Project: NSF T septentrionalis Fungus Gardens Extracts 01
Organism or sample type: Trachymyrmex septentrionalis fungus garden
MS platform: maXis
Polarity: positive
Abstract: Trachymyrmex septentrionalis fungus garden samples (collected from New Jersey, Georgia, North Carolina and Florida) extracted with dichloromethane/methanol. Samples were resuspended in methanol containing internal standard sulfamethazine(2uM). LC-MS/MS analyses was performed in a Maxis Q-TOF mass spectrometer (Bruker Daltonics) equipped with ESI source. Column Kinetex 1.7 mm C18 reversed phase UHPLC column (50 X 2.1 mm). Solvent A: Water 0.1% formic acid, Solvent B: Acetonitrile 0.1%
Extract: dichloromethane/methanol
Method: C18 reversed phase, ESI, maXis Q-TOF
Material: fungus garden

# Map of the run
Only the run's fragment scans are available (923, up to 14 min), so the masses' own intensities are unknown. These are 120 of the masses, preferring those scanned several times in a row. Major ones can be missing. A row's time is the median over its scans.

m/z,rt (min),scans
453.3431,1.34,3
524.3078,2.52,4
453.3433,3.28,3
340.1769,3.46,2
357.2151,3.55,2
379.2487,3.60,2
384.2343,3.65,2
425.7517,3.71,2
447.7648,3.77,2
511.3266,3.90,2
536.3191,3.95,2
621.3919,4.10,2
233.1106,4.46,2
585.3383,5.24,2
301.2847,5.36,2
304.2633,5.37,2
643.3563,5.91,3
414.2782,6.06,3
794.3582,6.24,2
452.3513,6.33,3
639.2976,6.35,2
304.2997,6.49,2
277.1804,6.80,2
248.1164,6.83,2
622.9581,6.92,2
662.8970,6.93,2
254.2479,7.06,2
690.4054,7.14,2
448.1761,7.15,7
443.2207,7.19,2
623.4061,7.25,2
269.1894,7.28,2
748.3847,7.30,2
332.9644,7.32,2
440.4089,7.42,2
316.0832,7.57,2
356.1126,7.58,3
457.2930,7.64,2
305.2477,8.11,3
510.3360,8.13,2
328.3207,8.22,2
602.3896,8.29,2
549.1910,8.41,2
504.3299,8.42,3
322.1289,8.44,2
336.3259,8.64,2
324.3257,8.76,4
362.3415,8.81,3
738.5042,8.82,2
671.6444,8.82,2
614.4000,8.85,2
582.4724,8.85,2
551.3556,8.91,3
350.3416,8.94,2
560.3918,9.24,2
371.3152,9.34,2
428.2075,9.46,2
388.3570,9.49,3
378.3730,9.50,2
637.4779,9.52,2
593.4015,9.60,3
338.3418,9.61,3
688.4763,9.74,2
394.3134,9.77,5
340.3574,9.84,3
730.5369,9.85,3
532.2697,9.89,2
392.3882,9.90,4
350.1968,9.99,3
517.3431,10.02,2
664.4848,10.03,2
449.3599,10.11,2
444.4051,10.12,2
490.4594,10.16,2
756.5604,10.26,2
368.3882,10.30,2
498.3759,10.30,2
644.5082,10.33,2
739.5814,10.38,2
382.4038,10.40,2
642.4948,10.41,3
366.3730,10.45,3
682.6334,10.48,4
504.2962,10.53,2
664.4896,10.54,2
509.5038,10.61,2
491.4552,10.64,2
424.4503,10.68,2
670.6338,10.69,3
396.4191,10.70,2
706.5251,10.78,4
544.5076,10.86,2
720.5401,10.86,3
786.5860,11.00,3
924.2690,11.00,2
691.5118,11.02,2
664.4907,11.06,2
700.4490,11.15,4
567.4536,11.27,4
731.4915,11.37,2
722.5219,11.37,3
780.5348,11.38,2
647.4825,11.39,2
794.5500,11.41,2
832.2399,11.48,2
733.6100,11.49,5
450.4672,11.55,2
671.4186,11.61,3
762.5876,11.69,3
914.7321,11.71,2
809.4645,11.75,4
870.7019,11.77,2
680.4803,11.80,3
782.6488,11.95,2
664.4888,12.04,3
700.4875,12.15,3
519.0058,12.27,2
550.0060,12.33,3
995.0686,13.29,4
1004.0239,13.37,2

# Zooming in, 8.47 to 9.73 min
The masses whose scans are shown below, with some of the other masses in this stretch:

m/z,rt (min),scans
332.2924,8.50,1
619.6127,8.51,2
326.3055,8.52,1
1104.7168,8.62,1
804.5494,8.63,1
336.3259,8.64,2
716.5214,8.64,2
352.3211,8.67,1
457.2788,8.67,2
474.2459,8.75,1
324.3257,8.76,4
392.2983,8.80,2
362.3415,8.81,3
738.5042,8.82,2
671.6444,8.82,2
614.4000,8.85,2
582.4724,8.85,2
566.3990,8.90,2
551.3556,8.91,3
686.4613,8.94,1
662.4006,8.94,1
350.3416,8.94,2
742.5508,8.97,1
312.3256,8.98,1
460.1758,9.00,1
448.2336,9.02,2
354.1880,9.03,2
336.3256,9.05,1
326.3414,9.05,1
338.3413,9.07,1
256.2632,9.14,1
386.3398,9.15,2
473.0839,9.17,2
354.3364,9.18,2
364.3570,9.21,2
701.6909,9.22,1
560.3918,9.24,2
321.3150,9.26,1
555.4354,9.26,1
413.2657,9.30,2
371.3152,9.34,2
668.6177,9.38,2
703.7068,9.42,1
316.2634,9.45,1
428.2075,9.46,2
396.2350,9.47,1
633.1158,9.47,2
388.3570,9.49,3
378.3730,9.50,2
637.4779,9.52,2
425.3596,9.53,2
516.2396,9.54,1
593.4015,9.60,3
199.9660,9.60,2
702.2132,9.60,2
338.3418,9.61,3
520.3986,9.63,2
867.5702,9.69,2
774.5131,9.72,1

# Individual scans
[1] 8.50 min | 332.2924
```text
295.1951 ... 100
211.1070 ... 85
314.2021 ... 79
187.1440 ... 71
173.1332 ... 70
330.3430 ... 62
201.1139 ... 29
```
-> Tentative composition C20H39NNaO+. Another ion of the same compound would help confirm this.

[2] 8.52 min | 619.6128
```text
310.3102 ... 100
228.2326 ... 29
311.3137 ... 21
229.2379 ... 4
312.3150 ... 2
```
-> Tentative composition C40H79N2O2+. Confidence 0.77.
Fragment ions: m/z 310.3102 C20H40NO+; m/z 228.2326 C14H30NO+

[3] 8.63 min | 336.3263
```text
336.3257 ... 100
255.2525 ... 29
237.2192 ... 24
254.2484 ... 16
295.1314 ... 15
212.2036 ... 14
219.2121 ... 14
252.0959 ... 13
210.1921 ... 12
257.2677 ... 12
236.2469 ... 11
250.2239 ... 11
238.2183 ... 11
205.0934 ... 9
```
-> Composition C22H42NO+; not identified further. A better scan would help confirm this.

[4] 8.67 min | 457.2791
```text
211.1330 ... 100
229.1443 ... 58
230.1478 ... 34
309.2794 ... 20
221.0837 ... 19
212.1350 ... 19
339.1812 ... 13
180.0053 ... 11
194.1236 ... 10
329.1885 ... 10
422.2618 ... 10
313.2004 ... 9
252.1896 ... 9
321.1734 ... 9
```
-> Composition C24H41O8+; not identified further. Confidence 0.93.
Fragment ions: m/z 339.1812 C18H27O6+; m/z 313.2004 C17H29O5+; m/z 309.2794 C20H37O2+; m/z 229.1443 C12H21O4+; m/z 211.1330 C12H19O3+

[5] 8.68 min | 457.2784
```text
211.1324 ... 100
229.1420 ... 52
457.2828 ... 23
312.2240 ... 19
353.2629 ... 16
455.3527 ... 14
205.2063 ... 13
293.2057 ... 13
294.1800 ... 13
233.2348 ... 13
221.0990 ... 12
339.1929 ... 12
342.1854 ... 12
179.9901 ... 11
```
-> Tentative composition C24H41O8+.

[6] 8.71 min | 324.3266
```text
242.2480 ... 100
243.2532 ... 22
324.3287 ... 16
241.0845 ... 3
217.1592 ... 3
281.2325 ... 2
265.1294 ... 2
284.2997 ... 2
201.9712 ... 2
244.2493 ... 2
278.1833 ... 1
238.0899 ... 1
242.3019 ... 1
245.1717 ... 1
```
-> Ion C21H42NO+, likely [M+H]+ of C21H41NO; structure open. A better scan would help confirm this. Confidence 0.92.
Structure candidates for C21H41NO [M+H]+, most likely first: CCCCCCCCCCCCCCC(=O)NC1CCCCC1 (in silico) (0.20); none of these (0.80)
Fragment ions: m/z 324.3287 C21H42NO+ (precursor); m/z 242.2480 C15H32NO+ (C6H10 lost)

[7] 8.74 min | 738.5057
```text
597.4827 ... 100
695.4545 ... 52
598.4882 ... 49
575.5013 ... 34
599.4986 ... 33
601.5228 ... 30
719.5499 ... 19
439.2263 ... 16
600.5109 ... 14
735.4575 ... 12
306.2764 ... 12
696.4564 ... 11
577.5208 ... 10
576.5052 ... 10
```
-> Composition C39H74NNaO8P+; not identified further. Another ion of the same compound would help confirm this.

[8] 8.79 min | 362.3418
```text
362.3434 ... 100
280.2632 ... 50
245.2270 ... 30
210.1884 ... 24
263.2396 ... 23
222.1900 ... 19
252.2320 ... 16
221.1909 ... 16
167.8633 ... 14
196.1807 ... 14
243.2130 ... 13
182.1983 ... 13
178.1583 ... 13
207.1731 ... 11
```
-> Ion C24H44NO+, likely [M+H]+ of C24H43NO; structure open.

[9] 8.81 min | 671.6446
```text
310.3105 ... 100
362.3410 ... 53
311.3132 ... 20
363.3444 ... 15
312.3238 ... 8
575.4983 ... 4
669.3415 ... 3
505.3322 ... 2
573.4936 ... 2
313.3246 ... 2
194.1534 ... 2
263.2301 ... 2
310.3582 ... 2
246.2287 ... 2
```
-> Tentative composition C44H83N2O2+. Another ion of the same compound would help confirm this. Confidence 0.57.
Fragment ions: m/z 362.3410 C24H44NO+; m/z 310.3105 C20H40NO+

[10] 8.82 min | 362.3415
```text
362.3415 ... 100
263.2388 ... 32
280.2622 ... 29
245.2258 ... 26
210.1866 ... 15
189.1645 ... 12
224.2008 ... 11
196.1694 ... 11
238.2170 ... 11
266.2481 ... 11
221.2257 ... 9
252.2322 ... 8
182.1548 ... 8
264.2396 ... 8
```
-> Composition C24H44NO+; not identified further. Confidence 0.99.
Fragment ions: m/z 362.3415 C24H44NO+ (precursor); m/z 280.2622 C18H34NO+ (C6H10 lost); m/z 266.2481 C17H32NO+ (C7H12 lost); m/z 252.2322 C16H30NO+; m/z 245.2258 C18H29+; m/z 238.2170 C15H28NO+; m/z 224.2008 C14H26NO+; m/z 221.2257 C16H29+; m/z 196.1694 C12H22NO+; m/z 189.1645 C14H21+

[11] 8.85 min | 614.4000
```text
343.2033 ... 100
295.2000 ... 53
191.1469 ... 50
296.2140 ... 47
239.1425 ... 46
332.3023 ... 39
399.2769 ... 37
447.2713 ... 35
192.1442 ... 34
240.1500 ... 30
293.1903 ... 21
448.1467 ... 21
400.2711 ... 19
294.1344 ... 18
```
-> Tentative composition C43H52NO2+. A better scan would help confirm this. Much of the strong signal is not assigned to this ion.

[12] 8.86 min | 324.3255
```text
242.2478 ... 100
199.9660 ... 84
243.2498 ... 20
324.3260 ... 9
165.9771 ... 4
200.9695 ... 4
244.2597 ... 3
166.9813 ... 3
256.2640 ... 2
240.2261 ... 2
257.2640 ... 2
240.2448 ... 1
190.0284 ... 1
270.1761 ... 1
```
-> Ion C21H42NO+, likely [M+H]+ of C21H41NO; structure open. Much of the strong signal is not assigned to this ion.

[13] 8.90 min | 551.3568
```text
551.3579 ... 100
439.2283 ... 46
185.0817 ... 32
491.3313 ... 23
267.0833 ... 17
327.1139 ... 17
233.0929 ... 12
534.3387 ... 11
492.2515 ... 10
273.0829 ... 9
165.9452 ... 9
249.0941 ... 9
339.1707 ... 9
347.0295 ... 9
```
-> Tentative composition C29H52NaO8+. A better scan would help confirm this.

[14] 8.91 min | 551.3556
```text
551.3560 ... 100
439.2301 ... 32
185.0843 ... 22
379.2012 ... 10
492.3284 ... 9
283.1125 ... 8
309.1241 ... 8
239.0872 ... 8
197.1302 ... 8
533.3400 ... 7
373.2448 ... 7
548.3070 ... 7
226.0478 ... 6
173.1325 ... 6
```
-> Tentative composition C29H52NaO8+. A better scan would help confirm this.

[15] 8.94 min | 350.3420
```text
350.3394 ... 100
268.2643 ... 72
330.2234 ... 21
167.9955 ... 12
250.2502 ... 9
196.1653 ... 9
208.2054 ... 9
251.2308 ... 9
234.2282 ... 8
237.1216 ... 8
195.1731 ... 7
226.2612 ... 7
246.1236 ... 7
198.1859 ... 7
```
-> Tentative composition C23H44NO+.

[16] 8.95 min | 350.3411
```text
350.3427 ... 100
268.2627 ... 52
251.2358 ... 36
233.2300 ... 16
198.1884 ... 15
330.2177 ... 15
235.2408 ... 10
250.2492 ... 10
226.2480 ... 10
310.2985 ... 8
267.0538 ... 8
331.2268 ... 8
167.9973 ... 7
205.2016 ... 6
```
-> Ion C23H44NO+, likely [M+H]+ of C23H43NO; structure open.

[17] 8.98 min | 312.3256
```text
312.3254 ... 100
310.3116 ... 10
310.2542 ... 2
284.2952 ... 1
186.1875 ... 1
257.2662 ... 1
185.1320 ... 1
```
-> Composition C20H42NO+; not identified further.

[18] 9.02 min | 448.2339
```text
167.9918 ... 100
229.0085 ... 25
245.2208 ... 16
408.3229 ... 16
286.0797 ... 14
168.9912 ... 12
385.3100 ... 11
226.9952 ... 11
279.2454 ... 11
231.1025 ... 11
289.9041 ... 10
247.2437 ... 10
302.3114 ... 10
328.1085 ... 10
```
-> Tentative composition C25H38NO2S2+. A better scan would help confirm this.

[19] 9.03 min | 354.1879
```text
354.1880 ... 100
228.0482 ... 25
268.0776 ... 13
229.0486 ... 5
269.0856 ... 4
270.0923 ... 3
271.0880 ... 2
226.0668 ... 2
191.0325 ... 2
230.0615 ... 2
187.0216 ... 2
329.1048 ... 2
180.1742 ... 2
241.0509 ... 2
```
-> Formula candidates: C22H28NOS+, score 0.37. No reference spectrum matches.

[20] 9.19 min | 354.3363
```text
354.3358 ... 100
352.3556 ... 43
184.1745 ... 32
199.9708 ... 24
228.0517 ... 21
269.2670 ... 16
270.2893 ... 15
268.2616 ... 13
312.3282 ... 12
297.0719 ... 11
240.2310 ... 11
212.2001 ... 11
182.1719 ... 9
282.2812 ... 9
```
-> Tentative composition C22H44NO2+. A better scan would help confirm this.

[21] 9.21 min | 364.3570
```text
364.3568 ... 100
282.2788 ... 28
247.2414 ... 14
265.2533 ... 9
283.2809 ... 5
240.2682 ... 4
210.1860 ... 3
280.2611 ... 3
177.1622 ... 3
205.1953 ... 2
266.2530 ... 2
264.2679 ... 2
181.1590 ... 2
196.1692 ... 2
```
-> A weak lead: FA 18:1 amide of cyclohexylamine, C24H45NO, [M+H]+. Confidence 0.50.
Fragment ions: m/z 364.3568 C24H46NO+ (precursor); m/z 282.2788 C18H36NO+ (C6H10 lost); m/z 265.2533 C18H33O+ (C6H13N lost); m/z 264.2679 C18H34N+; m/z 247.2414 C18H31+; m/z 240.2682 C16H34N+; m/z 210.1860 C13H24NO+; m/z 205.1953 C15H25+; m/z 196.1692 C12H22NO+; m/z 181.1590 C12H21O+

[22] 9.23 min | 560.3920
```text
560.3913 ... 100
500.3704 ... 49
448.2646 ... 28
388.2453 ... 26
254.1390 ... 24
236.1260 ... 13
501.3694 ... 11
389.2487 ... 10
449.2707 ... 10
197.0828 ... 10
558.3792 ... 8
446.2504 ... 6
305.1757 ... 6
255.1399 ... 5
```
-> Ion C31H55NNaO6+, likely [M+Na]+ of C31H55NO6; structure open. Confidence 0.82.
Fragment ions: m/z 560.3913 C31H55NNaO6+ (precursor); m/z 500.3704 C29H51NNaO4+ (C2H4O2 lost); m/z 448.2646 C23H39NNaO6+; m/z 446.2504 C23H37NNaO6+; m/z 388.2453 C21H35NNaO4+; m/z 305.1757 C18H25O4+; m/z 254.1390 C13H20NO4+; m/z 236.1260 C11H19NNaO3+; m/z 197.0828 C13H11NO+•

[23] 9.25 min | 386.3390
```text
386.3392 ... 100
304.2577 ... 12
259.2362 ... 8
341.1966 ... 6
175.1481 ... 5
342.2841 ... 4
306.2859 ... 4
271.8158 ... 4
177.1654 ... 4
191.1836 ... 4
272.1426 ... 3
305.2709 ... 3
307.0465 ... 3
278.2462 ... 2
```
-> Elutes with scan 21, and the two masses fit one molecule, C24H45NO, as [M+H]+ there and [M+Na]+ here. So this ion is probably C24H45NNaO+.

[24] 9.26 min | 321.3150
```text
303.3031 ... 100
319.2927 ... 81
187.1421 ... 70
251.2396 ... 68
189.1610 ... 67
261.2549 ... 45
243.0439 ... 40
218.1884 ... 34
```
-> Tentative composition C22H41O+. Much of the strong signal is not assigned to this ion.

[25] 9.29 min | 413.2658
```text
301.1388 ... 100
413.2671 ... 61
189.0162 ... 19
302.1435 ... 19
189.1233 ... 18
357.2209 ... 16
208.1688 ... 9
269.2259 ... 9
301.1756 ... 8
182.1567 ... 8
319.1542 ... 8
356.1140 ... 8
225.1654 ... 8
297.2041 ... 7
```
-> Composition C24H38NaO4+; not identified further.

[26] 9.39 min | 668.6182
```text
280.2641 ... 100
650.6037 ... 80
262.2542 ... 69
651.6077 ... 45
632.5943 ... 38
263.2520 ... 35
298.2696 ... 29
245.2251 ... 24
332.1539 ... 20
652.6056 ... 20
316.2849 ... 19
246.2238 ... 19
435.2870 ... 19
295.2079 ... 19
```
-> A weak lead: Cer 41:1;O4, C41H81NO5, [M+H]+.

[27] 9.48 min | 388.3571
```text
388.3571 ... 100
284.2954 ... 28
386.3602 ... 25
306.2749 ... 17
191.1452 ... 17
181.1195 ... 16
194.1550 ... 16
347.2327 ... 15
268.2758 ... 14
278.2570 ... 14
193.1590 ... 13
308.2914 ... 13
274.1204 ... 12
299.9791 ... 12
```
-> Tentative composition C26H46NO+. A better scan would help confirm this.

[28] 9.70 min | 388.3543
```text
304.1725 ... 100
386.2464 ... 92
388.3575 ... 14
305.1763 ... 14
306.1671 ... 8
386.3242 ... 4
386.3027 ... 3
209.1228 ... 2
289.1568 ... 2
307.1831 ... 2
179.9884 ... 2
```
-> Composition C24H47NNaO+; not identified further. Another ion of the same compound would help confirm this. Much of the strong signal is not assigned to this ion.

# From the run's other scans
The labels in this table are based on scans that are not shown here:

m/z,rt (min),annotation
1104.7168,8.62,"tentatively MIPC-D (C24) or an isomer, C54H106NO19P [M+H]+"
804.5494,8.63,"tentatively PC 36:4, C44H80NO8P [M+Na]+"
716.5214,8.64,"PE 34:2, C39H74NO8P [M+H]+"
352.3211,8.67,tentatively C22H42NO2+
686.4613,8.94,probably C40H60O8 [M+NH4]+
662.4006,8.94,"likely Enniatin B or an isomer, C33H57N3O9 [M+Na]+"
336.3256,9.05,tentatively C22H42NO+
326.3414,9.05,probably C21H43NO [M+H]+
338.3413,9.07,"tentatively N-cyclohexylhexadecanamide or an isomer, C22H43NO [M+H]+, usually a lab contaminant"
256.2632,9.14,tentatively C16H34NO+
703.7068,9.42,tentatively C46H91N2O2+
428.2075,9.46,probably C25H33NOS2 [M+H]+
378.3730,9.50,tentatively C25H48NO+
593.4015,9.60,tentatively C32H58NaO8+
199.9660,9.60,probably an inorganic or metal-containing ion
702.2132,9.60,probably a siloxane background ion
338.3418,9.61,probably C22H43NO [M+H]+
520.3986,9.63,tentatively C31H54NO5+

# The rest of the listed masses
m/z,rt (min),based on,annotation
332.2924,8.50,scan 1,tentatively C20H39NNaO+
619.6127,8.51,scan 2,tentatively C40H79N2O2+
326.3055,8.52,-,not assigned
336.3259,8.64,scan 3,probably C22H42NO+
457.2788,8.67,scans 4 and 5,C24H41O8+
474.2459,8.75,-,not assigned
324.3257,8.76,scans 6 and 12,probably C21H41NO [M+H]+
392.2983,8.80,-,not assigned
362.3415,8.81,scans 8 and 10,probably C24H43NO [M+H]+
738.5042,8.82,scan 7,probably C39H74NNaO8P+
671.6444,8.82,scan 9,tentatively C44H83N2O2+
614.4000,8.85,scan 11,tentatively C43H52NO2+ (the spectrum may be mixed)
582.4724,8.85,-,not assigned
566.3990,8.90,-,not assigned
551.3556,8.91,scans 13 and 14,tentatively C29H52NaO8+
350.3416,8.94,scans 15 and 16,probably C23H43NO [M+H]+
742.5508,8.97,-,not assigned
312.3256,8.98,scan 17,probably C20H42NO+
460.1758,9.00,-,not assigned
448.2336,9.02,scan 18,tentatively C25H38NO2S2+
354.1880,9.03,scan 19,not assigned
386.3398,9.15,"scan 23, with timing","probably [M+Na]+ of the molecule that gives 364.3570 (tentatively FA 18:1 amide of cyclohexylamine), usually a lab contaminant"
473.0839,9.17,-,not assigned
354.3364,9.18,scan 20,tentatively C22H44NO2+
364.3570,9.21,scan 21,"tentatively FA 18:1 amide of cyclohexylamine, C24H45NO [M+H]+, usually a lab contaminant"
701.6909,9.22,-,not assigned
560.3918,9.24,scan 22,probably C31H55NO6 [M+Na]+
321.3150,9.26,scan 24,tentatively C22H41O+ (the spectrum may be mixed)
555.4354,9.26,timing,probably [M+NH4]+ of the molecule that gives 560.3918 (C31H55NO6)
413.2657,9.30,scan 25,probably C24H38NaO4+
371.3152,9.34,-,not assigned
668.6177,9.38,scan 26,"tentatively Cer 41:1;O4, C41H81NO5 [M+H]+"
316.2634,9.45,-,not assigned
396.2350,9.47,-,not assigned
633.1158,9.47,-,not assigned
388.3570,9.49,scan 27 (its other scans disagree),tentatively C26H46NO+
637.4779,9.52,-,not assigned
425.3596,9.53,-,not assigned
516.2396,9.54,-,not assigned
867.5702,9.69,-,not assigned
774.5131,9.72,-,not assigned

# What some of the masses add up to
- At 9.21 min, 2 masses probably come from one molecule, tentatively FA 18:1 amide of cyclohexylamine (C24H45NO), usually a lab contaminant: 364.3570 [M+H]+ and 386.3398 [M+Na]+.
- At 9.24 min, 2 masses probably come from one molecule, C31H55NO6: 560.3918 [M+Na]+ and 555.4354 [M+NH4]+.